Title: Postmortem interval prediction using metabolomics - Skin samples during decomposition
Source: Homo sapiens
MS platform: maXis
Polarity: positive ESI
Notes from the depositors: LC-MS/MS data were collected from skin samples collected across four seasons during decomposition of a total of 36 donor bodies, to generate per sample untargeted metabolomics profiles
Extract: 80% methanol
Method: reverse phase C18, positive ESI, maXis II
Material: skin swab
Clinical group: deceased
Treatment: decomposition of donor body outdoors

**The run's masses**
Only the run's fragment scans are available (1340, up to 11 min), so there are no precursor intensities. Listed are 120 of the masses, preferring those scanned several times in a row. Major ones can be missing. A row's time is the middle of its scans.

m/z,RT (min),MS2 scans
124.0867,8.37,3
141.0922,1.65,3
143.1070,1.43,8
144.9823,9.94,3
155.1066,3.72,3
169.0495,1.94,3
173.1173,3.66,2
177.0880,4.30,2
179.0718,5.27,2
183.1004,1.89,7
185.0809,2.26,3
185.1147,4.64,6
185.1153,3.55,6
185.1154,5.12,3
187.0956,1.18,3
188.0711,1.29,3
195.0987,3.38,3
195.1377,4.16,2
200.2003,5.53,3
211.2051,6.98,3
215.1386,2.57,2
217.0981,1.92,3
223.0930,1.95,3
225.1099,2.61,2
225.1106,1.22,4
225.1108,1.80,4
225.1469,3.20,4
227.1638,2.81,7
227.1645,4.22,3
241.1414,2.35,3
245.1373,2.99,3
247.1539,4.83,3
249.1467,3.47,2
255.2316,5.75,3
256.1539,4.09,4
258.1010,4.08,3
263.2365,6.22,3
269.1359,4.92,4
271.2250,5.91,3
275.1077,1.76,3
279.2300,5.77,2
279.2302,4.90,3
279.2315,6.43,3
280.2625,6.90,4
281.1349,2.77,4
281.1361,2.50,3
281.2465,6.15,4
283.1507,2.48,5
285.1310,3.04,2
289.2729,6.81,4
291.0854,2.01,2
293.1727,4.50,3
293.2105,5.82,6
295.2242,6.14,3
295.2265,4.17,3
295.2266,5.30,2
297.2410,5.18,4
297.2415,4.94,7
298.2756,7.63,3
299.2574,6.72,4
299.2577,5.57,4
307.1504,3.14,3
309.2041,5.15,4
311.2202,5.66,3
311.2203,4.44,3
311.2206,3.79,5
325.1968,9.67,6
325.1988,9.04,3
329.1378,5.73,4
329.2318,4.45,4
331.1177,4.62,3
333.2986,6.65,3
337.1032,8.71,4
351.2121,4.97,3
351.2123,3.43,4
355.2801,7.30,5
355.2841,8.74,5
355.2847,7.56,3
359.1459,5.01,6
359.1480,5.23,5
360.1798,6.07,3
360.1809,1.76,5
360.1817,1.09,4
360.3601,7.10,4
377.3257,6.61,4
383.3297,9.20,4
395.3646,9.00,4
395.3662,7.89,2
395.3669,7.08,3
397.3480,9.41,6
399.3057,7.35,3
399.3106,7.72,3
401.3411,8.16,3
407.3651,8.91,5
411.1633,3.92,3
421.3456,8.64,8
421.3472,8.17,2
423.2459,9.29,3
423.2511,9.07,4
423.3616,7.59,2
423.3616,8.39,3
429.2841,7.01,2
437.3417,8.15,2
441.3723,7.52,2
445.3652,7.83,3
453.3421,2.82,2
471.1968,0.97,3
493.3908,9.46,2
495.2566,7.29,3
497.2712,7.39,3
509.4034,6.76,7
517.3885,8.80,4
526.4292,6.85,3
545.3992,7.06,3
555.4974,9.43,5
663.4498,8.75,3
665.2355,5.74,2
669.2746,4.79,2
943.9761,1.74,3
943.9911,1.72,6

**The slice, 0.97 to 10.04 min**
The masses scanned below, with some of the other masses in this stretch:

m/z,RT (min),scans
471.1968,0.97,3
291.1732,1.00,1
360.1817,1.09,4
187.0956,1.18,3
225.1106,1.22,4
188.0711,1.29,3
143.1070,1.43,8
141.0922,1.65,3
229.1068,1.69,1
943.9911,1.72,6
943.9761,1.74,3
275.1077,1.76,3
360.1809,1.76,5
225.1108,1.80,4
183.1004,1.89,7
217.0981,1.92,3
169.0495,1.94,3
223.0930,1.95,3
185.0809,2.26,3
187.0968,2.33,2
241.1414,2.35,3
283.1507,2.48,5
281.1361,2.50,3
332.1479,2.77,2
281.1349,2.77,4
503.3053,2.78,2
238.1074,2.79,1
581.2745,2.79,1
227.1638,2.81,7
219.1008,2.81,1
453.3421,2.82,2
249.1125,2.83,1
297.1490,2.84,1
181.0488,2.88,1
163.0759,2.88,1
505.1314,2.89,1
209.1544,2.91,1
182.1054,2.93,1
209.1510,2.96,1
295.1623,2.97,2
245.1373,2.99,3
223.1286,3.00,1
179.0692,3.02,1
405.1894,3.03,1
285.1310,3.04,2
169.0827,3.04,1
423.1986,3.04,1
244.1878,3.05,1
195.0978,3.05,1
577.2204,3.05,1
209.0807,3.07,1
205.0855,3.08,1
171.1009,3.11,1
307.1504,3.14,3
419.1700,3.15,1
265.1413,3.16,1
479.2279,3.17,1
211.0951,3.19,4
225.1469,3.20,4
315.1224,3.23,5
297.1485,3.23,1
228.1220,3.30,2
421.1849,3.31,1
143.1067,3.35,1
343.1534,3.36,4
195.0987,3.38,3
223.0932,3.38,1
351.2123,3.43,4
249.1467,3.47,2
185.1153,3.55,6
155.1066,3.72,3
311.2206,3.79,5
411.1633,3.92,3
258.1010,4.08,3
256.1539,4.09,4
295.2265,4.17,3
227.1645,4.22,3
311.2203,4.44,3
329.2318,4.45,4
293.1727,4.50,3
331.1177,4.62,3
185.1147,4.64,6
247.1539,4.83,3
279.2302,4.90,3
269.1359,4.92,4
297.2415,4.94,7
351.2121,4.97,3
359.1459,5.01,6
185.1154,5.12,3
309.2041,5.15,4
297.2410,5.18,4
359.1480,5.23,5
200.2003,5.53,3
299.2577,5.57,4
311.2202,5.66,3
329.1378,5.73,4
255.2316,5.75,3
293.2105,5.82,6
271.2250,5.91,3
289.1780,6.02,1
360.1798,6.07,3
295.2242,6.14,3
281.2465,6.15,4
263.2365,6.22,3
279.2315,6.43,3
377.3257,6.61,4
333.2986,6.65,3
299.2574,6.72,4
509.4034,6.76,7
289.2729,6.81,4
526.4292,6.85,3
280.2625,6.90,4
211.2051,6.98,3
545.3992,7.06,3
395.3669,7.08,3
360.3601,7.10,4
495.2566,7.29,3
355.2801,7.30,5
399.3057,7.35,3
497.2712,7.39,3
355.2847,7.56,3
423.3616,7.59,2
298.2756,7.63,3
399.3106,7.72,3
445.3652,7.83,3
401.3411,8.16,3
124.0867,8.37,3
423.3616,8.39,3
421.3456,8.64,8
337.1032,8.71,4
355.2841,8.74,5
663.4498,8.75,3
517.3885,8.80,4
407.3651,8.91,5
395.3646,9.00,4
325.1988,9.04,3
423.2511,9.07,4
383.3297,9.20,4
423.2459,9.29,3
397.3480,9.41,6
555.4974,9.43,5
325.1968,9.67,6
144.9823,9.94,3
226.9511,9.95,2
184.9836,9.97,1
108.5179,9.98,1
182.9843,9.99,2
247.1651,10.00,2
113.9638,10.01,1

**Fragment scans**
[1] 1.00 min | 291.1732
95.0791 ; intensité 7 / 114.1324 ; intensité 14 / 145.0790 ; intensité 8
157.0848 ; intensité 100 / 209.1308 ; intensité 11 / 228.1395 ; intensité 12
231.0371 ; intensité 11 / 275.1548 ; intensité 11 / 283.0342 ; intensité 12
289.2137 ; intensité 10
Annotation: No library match. Candidate ion formulas, none certain: C13H27N2O3S+ 0.35.

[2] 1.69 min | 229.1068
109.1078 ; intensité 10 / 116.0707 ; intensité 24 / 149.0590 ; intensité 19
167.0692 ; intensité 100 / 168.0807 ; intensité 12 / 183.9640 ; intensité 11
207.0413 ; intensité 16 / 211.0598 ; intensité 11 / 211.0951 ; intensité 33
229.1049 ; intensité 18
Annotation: Best ion formula, uncertain: C11H17O5+.
Ranked candidates for C11H16O5 [M+H]+: chlamydospordiol, COc1cc(=O)oc(C(C)C(C)O)c1CO: 17% | 3-(4-hydroxy-3,5-dimethoxyphenyl)propane-1,2-diol, COc1cc(CC(O)CO)cc(OC)c1O: 9% | none of these: 74%
Fragment ions: 149.0590 = C9H9O2+ | 167.0692 = C9H11O3+ loss of C2H6O2 | 211.0951 = C11H15O4+ loss of H2O | 229.1049 = C11H17O5+ (precursor)

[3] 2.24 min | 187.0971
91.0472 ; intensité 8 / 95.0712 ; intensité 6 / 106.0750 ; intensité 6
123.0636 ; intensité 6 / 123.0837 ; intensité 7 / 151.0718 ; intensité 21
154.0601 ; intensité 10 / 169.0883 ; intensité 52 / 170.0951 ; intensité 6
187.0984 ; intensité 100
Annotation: Composition C9H15O4+; not identified further. A better scan would help confirm this.

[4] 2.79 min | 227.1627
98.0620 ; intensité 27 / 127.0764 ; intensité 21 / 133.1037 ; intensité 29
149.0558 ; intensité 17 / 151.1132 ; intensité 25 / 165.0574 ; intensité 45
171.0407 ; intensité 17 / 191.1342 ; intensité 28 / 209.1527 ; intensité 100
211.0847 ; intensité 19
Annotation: Best ion formula, uncertain: C13H23O3+.

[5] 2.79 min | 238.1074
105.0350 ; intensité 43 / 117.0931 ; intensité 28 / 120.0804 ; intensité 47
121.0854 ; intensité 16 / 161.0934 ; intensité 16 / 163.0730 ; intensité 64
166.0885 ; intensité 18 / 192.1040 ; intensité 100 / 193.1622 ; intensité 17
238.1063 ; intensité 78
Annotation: [M+H]+ of C12H15NO4; a weak lead is N-lactoyl-phenylalanine, CC(O)C(=O)NC(Cc1ccccc1)C(=O)O or something close to it.

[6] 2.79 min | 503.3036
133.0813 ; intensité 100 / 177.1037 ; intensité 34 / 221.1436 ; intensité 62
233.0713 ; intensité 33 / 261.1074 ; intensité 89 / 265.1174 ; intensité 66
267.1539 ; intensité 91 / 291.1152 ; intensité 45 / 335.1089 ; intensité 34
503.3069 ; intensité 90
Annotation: Composition C22H47O12+; not identified further. A better scan would help confirm this. Much of the strong signal is not assigned to this ion.

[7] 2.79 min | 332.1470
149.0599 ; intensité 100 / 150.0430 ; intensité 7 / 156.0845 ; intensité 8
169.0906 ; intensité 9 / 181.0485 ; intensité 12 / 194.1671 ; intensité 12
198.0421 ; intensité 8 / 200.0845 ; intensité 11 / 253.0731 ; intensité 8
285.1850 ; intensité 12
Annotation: Composition C18H22NO5+; not identified further. A better scan would help confirm this.
Fragment ions: 149.0599 = C9H9O2+ | 181.0485 = C9H9O4+

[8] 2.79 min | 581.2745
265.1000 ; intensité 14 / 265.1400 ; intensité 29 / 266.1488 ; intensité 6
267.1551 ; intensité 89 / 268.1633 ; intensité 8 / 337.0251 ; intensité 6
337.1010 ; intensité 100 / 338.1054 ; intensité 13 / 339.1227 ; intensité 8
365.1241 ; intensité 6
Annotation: Likely formula C31H42O9 ([M+Na]+, ion C31H42NaO9+). A better scan would help confirm this.
Fragment ions: 265.1400 = C13H22NaO4+ | 267.1551 = C13H24NaO4+

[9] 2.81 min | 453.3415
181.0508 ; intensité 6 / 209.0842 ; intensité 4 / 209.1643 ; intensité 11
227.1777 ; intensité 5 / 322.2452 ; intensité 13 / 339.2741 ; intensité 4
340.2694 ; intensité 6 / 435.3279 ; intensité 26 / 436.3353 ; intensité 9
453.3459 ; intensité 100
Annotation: Best ion formula, uncertain: C24H45N4O4+. The call may need more than this one scan.

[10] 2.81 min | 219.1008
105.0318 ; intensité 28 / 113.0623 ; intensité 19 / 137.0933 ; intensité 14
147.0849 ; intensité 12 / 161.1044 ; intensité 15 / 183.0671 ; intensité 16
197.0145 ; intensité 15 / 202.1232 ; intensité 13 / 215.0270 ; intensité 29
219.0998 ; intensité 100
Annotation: Best ion formula, uncertain: C13H15O3+. A better scan would help confirm this.

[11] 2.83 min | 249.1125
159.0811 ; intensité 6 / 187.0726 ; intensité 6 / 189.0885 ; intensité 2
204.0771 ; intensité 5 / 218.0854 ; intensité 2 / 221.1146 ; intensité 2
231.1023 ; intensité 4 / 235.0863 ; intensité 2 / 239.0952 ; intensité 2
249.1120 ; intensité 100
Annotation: Best ion formula, uncertain: C14H17O4+. A better scan would help confirm this.

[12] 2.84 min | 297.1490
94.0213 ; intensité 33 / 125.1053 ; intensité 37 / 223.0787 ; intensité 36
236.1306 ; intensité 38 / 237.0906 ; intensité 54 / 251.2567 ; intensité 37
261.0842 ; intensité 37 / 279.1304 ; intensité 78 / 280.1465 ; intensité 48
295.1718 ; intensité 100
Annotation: Best ion formula, uncertain: C19H21O3+. A better scan would help confirm this. Much of the strong signal is not assigned to this ion.

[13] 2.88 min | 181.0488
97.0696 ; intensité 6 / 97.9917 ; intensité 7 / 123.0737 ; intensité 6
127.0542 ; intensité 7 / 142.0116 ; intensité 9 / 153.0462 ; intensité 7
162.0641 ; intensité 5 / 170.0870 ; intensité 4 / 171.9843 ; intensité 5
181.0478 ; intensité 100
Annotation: Best ion formula, uncertain: C9H9O4+. A better scan would help confirm this.

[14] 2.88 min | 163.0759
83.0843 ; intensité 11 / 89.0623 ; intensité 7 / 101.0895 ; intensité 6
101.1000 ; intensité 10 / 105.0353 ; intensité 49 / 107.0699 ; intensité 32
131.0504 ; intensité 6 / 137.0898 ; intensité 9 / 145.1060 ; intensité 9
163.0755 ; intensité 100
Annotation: Best ion formula, uncertain: C10H11O2+.

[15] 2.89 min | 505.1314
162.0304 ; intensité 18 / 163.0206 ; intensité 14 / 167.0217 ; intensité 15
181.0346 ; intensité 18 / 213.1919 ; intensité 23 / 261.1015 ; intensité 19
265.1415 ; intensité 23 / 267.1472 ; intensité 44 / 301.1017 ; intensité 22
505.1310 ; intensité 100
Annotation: Composition C22H26NaO12+; not identified further. This ion alone may not settle the call.

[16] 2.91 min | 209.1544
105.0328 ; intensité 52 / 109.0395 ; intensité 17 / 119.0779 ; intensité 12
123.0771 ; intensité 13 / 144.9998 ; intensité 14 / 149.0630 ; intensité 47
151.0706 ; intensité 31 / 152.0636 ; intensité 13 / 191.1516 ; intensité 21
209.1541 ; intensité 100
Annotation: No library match. No confident formula.

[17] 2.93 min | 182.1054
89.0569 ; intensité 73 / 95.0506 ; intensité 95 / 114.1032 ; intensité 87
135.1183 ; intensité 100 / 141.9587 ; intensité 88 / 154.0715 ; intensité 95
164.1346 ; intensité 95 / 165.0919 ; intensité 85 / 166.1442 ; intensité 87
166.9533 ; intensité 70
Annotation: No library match. No confident formula.

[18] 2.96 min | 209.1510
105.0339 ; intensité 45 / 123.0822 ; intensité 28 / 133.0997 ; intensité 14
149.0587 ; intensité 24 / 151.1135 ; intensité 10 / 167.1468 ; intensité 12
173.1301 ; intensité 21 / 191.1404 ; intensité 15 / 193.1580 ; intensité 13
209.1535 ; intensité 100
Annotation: Best ion formula, uncertain: C13H21O2+. A better scan would help confirm this.

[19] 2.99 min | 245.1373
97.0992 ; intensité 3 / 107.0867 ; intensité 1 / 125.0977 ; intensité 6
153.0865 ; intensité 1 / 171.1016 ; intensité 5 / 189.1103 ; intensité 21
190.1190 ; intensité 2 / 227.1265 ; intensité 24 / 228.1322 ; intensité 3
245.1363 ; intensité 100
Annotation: Composition C12H21O5+; not identified further.
Fragment ions: 107.0867 = C8H11+ | 125.0977 = C8H13O+ | 171.1016 = C9H15O3+ loss of C3H6O2 | 189.1103 = C9H17O4+ loss of C3H4O | 227.1265 = C12H19O4+ loss of H2O | 245.1363 = C12H21O5+ (precursor)

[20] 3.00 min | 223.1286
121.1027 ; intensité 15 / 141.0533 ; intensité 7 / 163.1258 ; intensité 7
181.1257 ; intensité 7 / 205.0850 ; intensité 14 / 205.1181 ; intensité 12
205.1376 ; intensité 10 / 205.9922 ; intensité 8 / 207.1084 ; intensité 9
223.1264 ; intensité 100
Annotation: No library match. No confident formula. Mass differences fit H2O to 205.1181. By mass alone: 121.1027 C9H13+.

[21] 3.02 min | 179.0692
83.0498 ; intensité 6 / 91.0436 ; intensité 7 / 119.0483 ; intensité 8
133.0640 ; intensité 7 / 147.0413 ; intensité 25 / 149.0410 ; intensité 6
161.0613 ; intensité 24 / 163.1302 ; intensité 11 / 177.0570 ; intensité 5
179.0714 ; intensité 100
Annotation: Likely formula C10H10O3 ([M+H]+, ion C10H11O3+).

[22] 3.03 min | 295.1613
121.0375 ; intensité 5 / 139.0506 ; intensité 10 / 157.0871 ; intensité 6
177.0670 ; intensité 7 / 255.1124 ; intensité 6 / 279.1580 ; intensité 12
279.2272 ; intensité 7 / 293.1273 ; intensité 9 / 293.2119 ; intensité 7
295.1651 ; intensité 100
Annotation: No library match. No confident formula.

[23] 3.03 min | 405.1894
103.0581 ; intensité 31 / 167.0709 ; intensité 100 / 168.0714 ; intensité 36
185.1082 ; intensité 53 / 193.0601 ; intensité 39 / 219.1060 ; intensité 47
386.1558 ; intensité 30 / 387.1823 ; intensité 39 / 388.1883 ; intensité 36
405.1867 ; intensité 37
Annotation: Composition C22H29O7+; not identified further. A better scan would help confirm this. Much of the strong signal is not assigned to this ion.

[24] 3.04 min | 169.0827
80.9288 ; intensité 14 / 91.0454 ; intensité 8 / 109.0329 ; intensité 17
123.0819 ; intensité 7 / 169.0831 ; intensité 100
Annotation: Best ion formula, uncertain: C7H14NaO3+. A better scan would help confirm this.

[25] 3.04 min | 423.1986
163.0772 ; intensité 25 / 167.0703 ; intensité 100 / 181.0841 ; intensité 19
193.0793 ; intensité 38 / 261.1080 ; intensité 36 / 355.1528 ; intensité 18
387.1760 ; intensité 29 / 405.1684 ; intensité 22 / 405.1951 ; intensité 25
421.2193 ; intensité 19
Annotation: Best ion formula, uncertain: C22H31O8+. This ion alone may not settle the call.

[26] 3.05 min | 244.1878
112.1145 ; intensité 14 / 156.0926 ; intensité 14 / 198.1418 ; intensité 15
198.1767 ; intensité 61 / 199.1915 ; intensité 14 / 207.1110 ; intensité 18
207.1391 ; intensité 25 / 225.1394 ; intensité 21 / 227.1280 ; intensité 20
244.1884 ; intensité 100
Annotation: Composition C13H26NO3+; not identified further. A better scan would help confirm this. Much of the strong signal is not assigned to this ion.

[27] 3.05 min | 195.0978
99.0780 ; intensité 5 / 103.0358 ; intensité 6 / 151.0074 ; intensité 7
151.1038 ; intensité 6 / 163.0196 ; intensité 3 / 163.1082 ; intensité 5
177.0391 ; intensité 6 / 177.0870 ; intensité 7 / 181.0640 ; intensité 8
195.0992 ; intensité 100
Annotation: Best ion formula, uncertain: C9H16NaO3+. A better scan would help confirm this.

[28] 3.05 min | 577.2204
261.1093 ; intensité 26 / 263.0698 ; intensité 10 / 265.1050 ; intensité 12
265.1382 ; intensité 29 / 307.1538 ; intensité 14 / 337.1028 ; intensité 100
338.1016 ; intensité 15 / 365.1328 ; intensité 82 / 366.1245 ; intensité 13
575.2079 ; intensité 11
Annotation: Best ion formula, uncertain: C27H38NaO12+. This ion alone may not settle the call.
Fragment ions: 261.1093 = C13H18NaO4+ | 337.1028 = C18H18NaO5+ | 365.1328 = C20H22NaO5+

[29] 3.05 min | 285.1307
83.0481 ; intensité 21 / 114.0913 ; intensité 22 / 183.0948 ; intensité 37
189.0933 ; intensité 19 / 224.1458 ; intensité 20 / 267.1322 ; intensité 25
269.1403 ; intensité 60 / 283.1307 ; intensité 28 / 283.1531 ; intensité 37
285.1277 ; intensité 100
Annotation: Composition C12H22NaO6+; not identified further. This ion alone may not settle the call. Much of the strong signal is not assigned to this ion.

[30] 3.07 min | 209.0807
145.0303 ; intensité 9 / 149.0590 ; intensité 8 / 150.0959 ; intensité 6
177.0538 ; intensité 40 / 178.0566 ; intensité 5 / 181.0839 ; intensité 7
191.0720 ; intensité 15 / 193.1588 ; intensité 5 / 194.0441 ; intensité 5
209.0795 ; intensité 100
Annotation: Likely formula C11H12O4 ([M+H]+, ion C11H13O4+).
Ranked candidates for C11H12O4 [M+H]+: Methyl ferulate, COC(=O)C=Cc1ccc(O)c(OC)c1: 32% | Sinapaldehyde, COc1cc(C=CC=O)cc(OC)c1O: 8% | none of these: 60%
Fragment ions: 149.0590 = C9H9O2+ loss of C2H4O2 | 177.0538 = C10H9O3+ loss of CH4O | 191.0720 = C11H11O3+ loss of H2O | 209.0795 = C11H13O4+ (precursor)

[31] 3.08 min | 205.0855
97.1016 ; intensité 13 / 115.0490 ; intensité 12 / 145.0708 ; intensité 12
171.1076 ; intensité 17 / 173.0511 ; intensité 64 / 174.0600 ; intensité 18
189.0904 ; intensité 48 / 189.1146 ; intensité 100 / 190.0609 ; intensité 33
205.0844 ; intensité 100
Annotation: Composition C12H13O3+; not identified further. A better scan would help confirm this. Much of the strong signal is not assigned to this ion.

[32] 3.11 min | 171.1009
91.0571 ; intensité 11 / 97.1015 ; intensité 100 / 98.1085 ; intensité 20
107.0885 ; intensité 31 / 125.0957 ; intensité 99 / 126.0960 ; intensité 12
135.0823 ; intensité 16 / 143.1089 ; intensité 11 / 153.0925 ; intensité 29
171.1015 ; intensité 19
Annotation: Likely formula C9H14O3 ([M+H]+, ion C9H15O3+). A better scan would help confirm this.
Fragment ions: 97.1015 = C7H13+ loss of C2H2O3 | 125.0957 = C8H13O+ loss of CH2O2 | 135.0823 = C9H11O+ loss of 2 H2O | 153.0925 = C9H13O2+ loss of H2O | 171.1015 = C9H15O3+ (precursor)

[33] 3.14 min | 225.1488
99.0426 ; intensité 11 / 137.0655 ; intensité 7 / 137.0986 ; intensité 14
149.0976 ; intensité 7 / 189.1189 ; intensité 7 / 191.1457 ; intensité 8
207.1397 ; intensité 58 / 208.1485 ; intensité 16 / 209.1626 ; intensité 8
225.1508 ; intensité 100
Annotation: Best ion formula, uncertain: C13H21O3+.
Ranked candidates for C13H20O3 [M+H]+: Annuionone A, CC(=O)CCC1C2(C)COC1(C)CC(=O)C2: 7% | 2-acetyl-5-pentylcyclohexane-1,3-dione, CCCCCC1CC(=O)C(C(C)=O)C(=O)C1: 3% | none of these: 90%
Fragment ions: 99.0426 = C5H7O2+ | 149.0976 = C10H13O+ loss of C3H8O2 | 207.1397 = C13H19O2+ loss of H2O | 225.1508 = C13H21O3+ (precursor)

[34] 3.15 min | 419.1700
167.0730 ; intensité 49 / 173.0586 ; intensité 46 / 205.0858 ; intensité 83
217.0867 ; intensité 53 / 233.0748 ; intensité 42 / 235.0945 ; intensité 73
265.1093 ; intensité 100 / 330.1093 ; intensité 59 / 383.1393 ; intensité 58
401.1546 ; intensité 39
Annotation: Tentatively syringaresinol, COc1cc(C2OCC3C(c4cc(OC)c(O)c(OC)c4)OCC23)cc(OC)c1O (C22H26O8, [M+H]+).

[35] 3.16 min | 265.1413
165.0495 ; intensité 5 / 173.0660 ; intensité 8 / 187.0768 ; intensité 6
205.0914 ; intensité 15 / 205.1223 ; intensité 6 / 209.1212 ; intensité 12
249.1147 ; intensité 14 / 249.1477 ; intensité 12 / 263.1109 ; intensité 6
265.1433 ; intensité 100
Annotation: Best ion formula, uncertain: C15H21O4+. A better scan would help confirm this.

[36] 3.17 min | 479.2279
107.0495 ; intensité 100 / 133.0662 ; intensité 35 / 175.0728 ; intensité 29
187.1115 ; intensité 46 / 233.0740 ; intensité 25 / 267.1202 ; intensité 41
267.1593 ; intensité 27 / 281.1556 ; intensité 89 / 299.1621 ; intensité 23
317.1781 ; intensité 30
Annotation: Likely formula C25H34O9 ([M+H]+, ion C25H35O9+).
Ranked candidates for C25H34O9 [M+H]+: OCC1OC(OC(CCc2ccc(O)cc2)CC(O)CCc2ccc(O)cc2)C(O)C(O)C1O: 38% | OCC1OC(OC(CCc2ccc(O)cc2)C(O)CCCc2ccc(O)cc2)C(O)C(O)C1O: 7% | none of these: 55%
Fragment ions: 107.0495 = C7H7O+ | 133.0662 = C9H9O+ | 187.1115 = C13H15O+ | 267.1202 = C14H19O5+ | 267.1593 = C15H23O4+ | 281.1556 = C19H21O2+ | 299.1621 = C19H23O3+ | 317.1781 = C19H25O4+

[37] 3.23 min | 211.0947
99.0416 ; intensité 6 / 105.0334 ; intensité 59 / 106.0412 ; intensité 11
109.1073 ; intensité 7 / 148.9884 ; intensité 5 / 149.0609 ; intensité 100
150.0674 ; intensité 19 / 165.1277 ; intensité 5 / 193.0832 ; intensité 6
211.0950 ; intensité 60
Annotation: [M+H]+ of C11H14O4, probably 2-(2-Hydroxyethoxy)ethyl benzoate, O=C(OCCOCCO)c1ccccc1. Class: Benzene and substituted derivatives. A better scan would help confirm this.
Ranked candidates for C11H14O4 [M+H]+: 2-(2-Hydroxyethoxy)ethyl benzoate, O=C(OCCOCCO)c1ccccc1: 76% | none of these: 24%
Fragment ions: 105.0334 = C7H5O+ benzoyl | 149.0609 = C9H9O2+ loss of C2H6O2 | 211.0950 = C11H15O4+ (precursor)

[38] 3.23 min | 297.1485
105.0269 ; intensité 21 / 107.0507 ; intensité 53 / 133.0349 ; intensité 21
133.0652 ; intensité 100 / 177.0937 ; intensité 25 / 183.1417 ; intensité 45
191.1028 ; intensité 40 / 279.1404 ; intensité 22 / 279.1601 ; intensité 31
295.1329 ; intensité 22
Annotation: Best ion formula, uncertain: C19H21O3+. Much of the strong signal is not assigned to this ion.

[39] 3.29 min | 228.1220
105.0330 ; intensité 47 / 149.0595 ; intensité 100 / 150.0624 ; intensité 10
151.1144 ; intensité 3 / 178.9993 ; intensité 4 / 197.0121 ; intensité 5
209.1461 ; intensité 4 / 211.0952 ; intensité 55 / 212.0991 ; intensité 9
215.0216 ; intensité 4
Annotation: [M+NH4]+ of C11H14O4, probably 2-(2-Hydroxyethoxy)ethyl benzoate, O=C(OCCOCCO)c1ccccc1. Class: Benzene and substituted derivatives.
Ranked candidates for C11H14O4 [M+NH4]+: 2-(2-Hydroxyethoxy)ethyl benzoate, O=C(OCCOCCO)c1ccccc1: 74% | none of these: 26%
Fragment ions: 105.0330 = C7H5O+ benzoyl | 149.0595 = C9H9O2+ | 211.0952 = C11H15O4+ loss of NH3

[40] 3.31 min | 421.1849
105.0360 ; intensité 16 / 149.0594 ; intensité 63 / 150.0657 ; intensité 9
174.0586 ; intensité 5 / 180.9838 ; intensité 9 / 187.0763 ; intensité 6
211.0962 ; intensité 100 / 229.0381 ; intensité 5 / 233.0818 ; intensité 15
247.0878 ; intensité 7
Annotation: Elutes with scan 39, and together they fit one molecule, C11H14O4, as [M+NH4]+ there and [2M+H]+ here. Tentatively 2-(2-Hydroxyethoxy)ethyl benzoate, O=C(OCCOCCO)c1ccccc1 (C11H14O4, [2M+H]+). Class: Benzene and substituted derivatives. This ion alone may not settle the call.
Fragment ions: 149.0594 = C9H9O2+ | 187.0763 = C12H11O2+ | 211.0962 = C11H15O4+ | 233.0818 = C13H13O4+

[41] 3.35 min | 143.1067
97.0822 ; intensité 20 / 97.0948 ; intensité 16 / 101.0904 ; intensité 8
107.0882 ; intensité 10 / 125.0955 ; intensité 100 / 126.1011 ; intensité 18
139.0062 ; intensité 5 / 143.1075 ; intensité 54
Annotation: Likely formula C8H14O2 ([M+H]+, ion C8H15O2+). A better scan would help confirm this.
Fragment ions: 125.0955 = C8H13O+ loss of H2O | 143.1075 = C8H15O2+ (precursor)

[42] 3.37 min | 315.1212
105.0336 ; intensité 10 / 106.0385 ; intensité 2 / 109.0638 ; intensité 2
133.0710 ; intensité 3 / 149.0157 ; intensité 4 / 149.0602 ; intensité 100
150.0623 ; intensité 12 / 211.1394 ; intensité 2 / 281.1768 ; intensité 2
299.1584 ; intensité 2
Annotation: [M+H]+ of C18H18O5, probably Diethylene glycol dibenzoate, O=C(OCCOCCOC(=O)c1ccccc1)c1ccccc1. A better scan would help confirm this.
Ranked candidates for C18H18O5 [M+H]+: Diethylene glycol dibenzoate, O=C(OCCOCCOC(=O)c1ccccc1)c1ccccc1: 87% | none of these: 13%
Fragment ions: 105.0336 = C7H5O+ benzoyl | 149.0602 = C9H9O2+

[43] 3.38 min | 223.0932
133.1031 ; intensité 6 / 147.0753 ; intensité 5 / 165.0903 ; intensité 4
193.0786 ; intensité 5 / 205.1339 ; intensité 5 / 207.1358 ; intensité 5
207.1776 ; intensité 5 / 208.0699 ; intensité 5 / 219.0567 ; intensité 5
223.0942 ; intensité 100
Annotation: Best ion formula, uncertain: C12H15O4+. A better scan would help confirm this.

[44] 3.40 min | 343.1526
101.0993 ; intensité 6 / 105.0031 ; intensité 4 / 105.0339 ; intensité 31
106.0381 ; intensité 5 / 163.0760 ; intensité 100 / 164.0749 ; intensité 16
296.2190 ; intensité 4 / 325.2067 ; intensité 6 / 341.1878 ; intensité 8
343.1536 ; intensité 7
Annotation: Tentatively Di(propylene glycol) dibenzoate, CC(COCC(C)OC(=O)c1ccccc1)OC(=O)c1ccccc1 (C20H22O5, [M+H]+). A better scan would help confirm this.
Ranked candidates for C20H22O5 [M+H]+: Di(propylene glycol) dibenzoate, CC(COCC(C)OC(=O)c1ccccc1)OC(=O)c1ccccc1: 56% | 2-(2-benzoyloxypropoxy)propyl benzoate, CC(COC(=O)c1ccccc1)OCC(C)OC(=O)c1ccccc1: 4% | none of these: 40%
Fragment ions: 105.0339 = C7H5O+ | 163.0760 = C10H11O2+ | 343.1536 = C20H23O5+ (precursor)

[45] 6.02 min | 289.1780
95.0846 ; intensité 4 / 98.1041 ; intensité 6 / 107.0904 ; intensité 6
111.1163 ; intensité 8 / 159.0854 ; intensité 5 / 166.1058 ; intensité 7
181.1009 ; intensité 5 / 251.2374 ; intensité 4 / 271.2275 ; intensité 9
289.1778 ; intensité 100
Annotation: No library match. No confident formula. By mass alone: 111.1163 C8H15+.

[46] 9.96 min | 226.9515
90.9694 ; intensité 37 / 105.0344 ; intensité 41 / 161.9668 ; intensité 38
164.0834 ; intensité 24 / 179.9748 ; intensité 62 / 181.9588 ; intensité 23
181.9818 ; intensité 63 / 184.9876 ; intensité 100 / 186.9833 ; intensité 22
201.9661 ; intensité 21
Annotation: Likely salt cluster ion. A better scan would help confirm this.

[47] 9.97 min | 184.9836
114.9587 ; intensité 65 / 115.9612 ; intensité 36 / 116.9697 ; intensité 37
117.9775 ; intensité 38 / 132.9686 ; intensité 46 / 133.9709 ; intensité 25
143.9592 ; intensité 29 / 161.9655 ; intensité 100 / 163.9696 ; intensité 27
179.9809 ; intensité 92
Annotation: Likely inorganic or metal-containing ion.

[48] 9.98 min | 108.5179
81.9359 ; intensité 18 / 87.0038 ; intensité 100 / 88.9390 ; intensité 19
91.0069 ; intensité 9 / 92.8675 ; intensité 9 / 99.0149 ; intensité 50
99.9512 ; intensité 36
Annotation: Likely inorganic or metal-containing ion. A better scan would help confirm this.

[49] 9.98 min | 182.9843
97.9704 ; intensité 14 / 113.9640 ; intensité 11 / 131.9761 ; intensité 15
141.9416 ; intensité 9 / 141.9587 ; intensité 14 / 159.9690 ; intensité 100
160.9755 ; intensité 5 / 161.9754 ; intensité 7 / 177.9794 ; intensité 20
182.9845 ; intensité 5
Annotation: Likely inorganic or metal-containing ion.

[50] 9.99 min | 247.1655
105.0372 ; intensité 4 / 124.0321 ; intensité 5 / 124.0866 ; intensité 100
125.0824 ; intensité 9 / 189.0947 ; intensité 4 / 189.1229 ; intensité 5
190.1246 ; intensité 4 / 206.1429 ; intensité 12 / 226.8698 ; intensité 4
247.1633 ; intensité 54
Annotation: Possibly a dimer of the ion at 124.0866. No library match. Candidate ion formulas, none certain: C11H23N2O4+ 0.16.

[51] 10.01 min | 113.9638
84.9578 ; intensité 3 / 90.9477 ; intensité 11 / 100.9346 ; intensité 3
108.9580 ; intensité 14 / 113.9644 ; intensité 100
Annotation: Likely iron adduct ion: FeC2H4NO+. A better scan would help confirm this.

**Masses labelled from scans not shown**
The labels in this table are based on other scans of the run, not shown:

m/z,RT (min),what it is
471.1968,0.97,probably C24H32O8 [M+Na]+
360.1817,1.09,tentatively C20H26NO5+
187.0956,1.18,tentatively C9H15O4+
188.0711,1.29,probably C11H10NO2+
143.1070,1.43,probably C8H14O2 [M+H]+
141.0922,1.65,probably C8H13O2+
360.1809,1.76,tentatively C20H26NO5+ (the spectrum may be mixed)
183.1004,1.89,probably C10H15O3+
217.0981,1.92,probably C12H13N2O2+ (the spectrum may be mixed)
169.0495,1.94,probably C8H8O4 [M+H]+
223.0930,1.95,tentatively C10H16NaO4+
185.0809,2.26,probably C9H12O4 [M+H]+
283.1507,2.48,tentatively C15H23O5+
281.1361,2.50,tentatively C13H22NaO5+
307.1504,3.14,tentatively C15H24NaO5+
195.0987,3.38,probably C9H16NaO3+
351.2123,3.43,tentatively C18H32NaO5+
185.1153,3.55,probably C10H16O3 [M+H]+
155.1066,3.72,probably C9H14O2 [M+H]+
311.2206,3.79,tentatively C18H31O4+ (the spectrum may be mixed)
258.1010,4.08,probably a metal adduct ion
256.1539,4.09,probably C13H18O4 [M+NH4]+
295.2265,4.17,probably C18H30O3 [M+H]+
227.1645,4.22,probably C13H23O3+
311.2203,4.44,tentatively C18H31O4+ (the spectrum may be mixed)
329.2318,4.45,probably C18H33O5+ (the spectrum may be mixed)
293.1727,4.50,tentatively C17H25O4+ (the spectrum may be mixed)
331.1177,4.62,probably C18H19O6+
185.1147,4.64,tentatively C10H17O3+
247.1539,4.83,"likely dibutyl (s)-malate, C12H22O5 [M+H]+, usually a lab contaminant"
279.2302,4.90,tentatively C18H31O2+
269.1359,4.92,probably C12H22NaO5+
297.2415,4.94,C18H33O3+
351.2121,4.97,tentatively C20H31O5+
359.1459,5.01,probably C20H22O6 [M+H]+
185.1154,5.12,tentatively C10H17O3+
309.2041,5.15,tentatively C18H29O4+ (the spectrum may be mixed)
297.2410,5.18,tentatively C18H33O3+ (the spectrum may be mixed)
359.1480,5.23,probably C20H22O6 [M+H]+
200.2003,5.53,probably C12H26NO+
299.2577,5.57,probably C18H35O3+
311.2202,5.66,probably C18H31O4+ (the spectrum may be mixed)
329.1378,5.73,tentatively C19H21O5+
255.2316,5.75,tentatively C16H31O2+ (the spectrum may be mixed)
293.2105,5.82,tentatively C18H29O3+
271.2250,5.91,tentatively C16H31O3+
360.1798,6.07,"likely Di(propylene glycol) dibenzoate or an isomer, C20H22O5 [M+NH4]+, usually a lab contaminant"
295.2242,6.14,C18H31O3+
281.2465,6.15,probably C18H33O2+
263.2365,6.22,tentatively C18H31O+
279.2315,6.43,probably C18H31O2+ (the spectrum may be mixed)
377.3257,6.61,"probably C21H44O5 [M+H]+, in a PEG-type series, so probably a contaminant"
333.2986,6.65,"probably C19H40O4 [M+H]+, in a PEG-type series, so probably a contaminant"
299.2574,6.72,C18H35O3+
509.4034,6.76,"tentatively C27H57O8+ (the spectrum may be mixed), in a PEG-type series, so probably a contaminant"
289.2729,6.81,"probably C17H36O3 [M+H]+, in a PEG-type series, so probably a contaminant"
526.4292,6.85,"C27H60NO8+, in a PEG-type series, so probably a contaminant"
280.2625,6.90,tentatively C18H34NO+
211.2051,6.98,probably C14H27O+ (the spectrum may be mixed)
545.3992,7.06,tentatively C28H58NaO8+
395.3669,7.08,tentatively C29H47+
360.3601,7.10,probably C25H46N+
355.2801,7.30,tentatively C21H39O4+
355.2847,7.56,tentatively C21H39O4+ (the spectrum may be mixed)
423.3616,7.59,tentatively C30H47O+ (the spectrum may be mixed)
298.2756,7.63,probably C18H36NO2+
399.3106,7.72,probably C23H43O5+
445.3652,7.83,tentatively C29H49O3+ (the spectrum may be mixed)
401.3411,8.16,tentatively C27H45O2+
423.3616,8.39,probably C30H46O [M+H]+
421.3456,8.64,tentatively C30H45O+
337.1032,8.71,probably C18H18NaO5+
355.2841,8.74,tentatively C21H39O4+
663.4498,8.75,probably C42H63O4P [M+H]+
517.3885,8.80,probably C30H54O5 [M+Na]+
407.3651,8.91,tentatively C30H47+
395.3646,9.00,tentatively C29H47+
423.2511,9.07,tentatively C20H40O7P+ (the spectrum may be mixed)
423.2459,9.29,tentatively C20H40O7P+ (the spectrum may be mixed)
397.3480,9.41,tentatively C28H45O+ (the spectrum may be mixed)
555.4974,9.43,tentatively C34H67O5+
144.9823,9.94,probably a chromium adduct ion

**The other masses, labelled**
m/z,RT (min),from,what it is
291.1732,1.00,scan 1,unlabelled
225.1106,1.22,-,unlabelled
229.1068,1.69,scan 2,tentatively C11H17O5+
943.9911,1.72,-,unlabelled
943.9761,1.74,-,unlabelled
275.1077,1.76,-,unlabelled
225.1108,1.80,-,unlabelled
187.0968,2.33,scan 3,probably C9H15O4+
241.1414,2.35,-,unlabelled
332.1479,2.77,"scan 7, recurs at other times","probably C18H22NO5+ (perhaps background, or a peak's tail)"
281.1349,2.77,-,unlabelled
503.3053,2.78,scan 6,"probably C22H47O12+ (the spectrum may be mixed), in a PEG-type series, so probably a contaminant"
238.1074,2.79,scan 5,"tentatively N-lactoyl-phenylalanine or an isomer, C12H15NO4 [M+H]+"
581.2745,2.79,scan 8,probably C31H42O9 [M+Na]+
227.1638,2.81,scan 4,tentatively C13H23O3+
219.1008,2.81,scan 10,tentatively C13H15O3+
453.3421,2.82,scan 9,tentatively C24H45N4O4+
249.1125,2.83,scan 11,tentatively C14H17O4+
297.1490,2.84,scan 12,tentatively C19H21O3+ (the spectrum may be mixed)
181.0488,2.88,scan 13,tentatively C9H9O4+
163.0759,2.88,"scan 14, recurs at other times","tentatively C10H11O2+ (perhaps background, or a peak's tail)"
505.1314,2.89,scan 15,probably C22H26NaO12+
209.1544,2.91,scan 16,unlabelled
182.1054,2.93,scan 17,unlabelled
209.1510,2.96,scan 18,tentatively C13H21O2+
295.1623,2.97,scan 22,unlabelled
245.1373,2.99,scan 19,C12H21O5+
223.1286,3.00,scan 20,unlabelled
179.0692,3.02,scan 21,probably C10H10O3 [M+H]+
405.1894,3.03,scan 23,probably C22H29O7+ (the spectrum may be mixed)
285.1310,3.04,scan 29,probably C12H22NaO6+ (the spectrum may be mixed)
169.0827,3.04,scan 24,tentatively C7H14NaO3+
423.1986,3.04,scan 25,tentatively C22H31O8+
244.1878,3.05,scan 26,probably C13H26NO3+ (the spectrum may be mixed)
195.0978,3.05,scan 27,tentatively C9H16NaO3+
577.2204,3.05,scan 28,tentatively C27H38NaO12+
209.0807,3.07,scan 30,probably C11H12O4 [M+H]+
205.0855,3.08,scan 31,probably C12H13O3+ (the spectrum may be mixed)
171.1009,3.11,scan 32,probably C9H14O3 [M+H]+
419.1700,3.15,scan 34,"tentatively syringaresinol, C22H26O8 [M+H]+"
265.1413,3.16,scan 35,tentatively C15H21O4+
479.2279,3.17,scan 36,probably C25H34O9 [M+H]+
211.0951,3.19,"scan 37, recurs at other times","likely 2-(2-Hydroxyethoxy)ethyl benzoate, C11H14O4 [M+H]+, usually a lab contaminant (perhaps background, or a peak's tail)"
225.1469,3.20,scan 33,tentatively C13H21O3+
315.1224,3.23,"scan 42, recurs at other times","likely Diethylene glycol dibenzoate, C18H18O5 [M+H]+, usually a lab contaminant (perhaps background, or a peak's tail)"
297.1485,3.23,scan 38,tentatively C19H21O3+ (the spectrum may be mixed)
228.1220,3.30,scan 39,"likely 2-(2-Hydroxyethoxy)ethyl benzoate, C11H14O4 [M+NH4]+, usually a lab contaminant"
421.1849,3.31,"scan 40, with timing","probably [2M+H]+ of the molecule that gives 228.1220 (likely 2-(2-Hydroxyethoxy)ethyl benzoate), usually a lab contaminant"
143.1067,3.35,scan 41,probably C8H14O2 [M+H]+
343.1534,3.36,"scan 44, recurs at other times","tentatively Di(propylene glycol) dibenzoate, C20H22O5 [M+H]+, usually a lab contaminant (perhaps background, or a peak's tail)"
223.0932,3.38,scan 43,tentatively C12H15O4+
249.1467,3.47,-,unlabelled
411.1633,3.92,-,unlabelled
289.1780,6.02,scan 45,unlabelled
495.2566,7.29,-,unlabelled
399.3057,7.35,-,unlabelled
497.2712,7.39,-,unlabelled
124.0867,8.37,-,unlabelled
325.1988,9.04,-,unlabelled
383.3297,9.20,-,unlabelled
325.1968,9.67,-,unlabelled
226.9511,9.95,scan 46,probably a salt cluster ion
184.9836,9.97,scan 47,probably an inorganic or metal-containing ion
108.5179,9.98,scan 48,probably an inorganic or metal-containing ion
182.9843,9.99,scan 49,probably an inorganic or metal-containing ion
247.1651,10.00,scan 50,unlabelled
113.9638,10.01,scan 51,probably an iron adduct ion

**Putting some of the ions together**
- At 3.30 min, 2 masses probably come from one molecule, likely 2-(2-Hydroxyethoxy)ethyl benzoate (C11H14O4), usually a lab contaminant: 228.1220 [M+NH4]+ and 421.1849 [2M+H]+.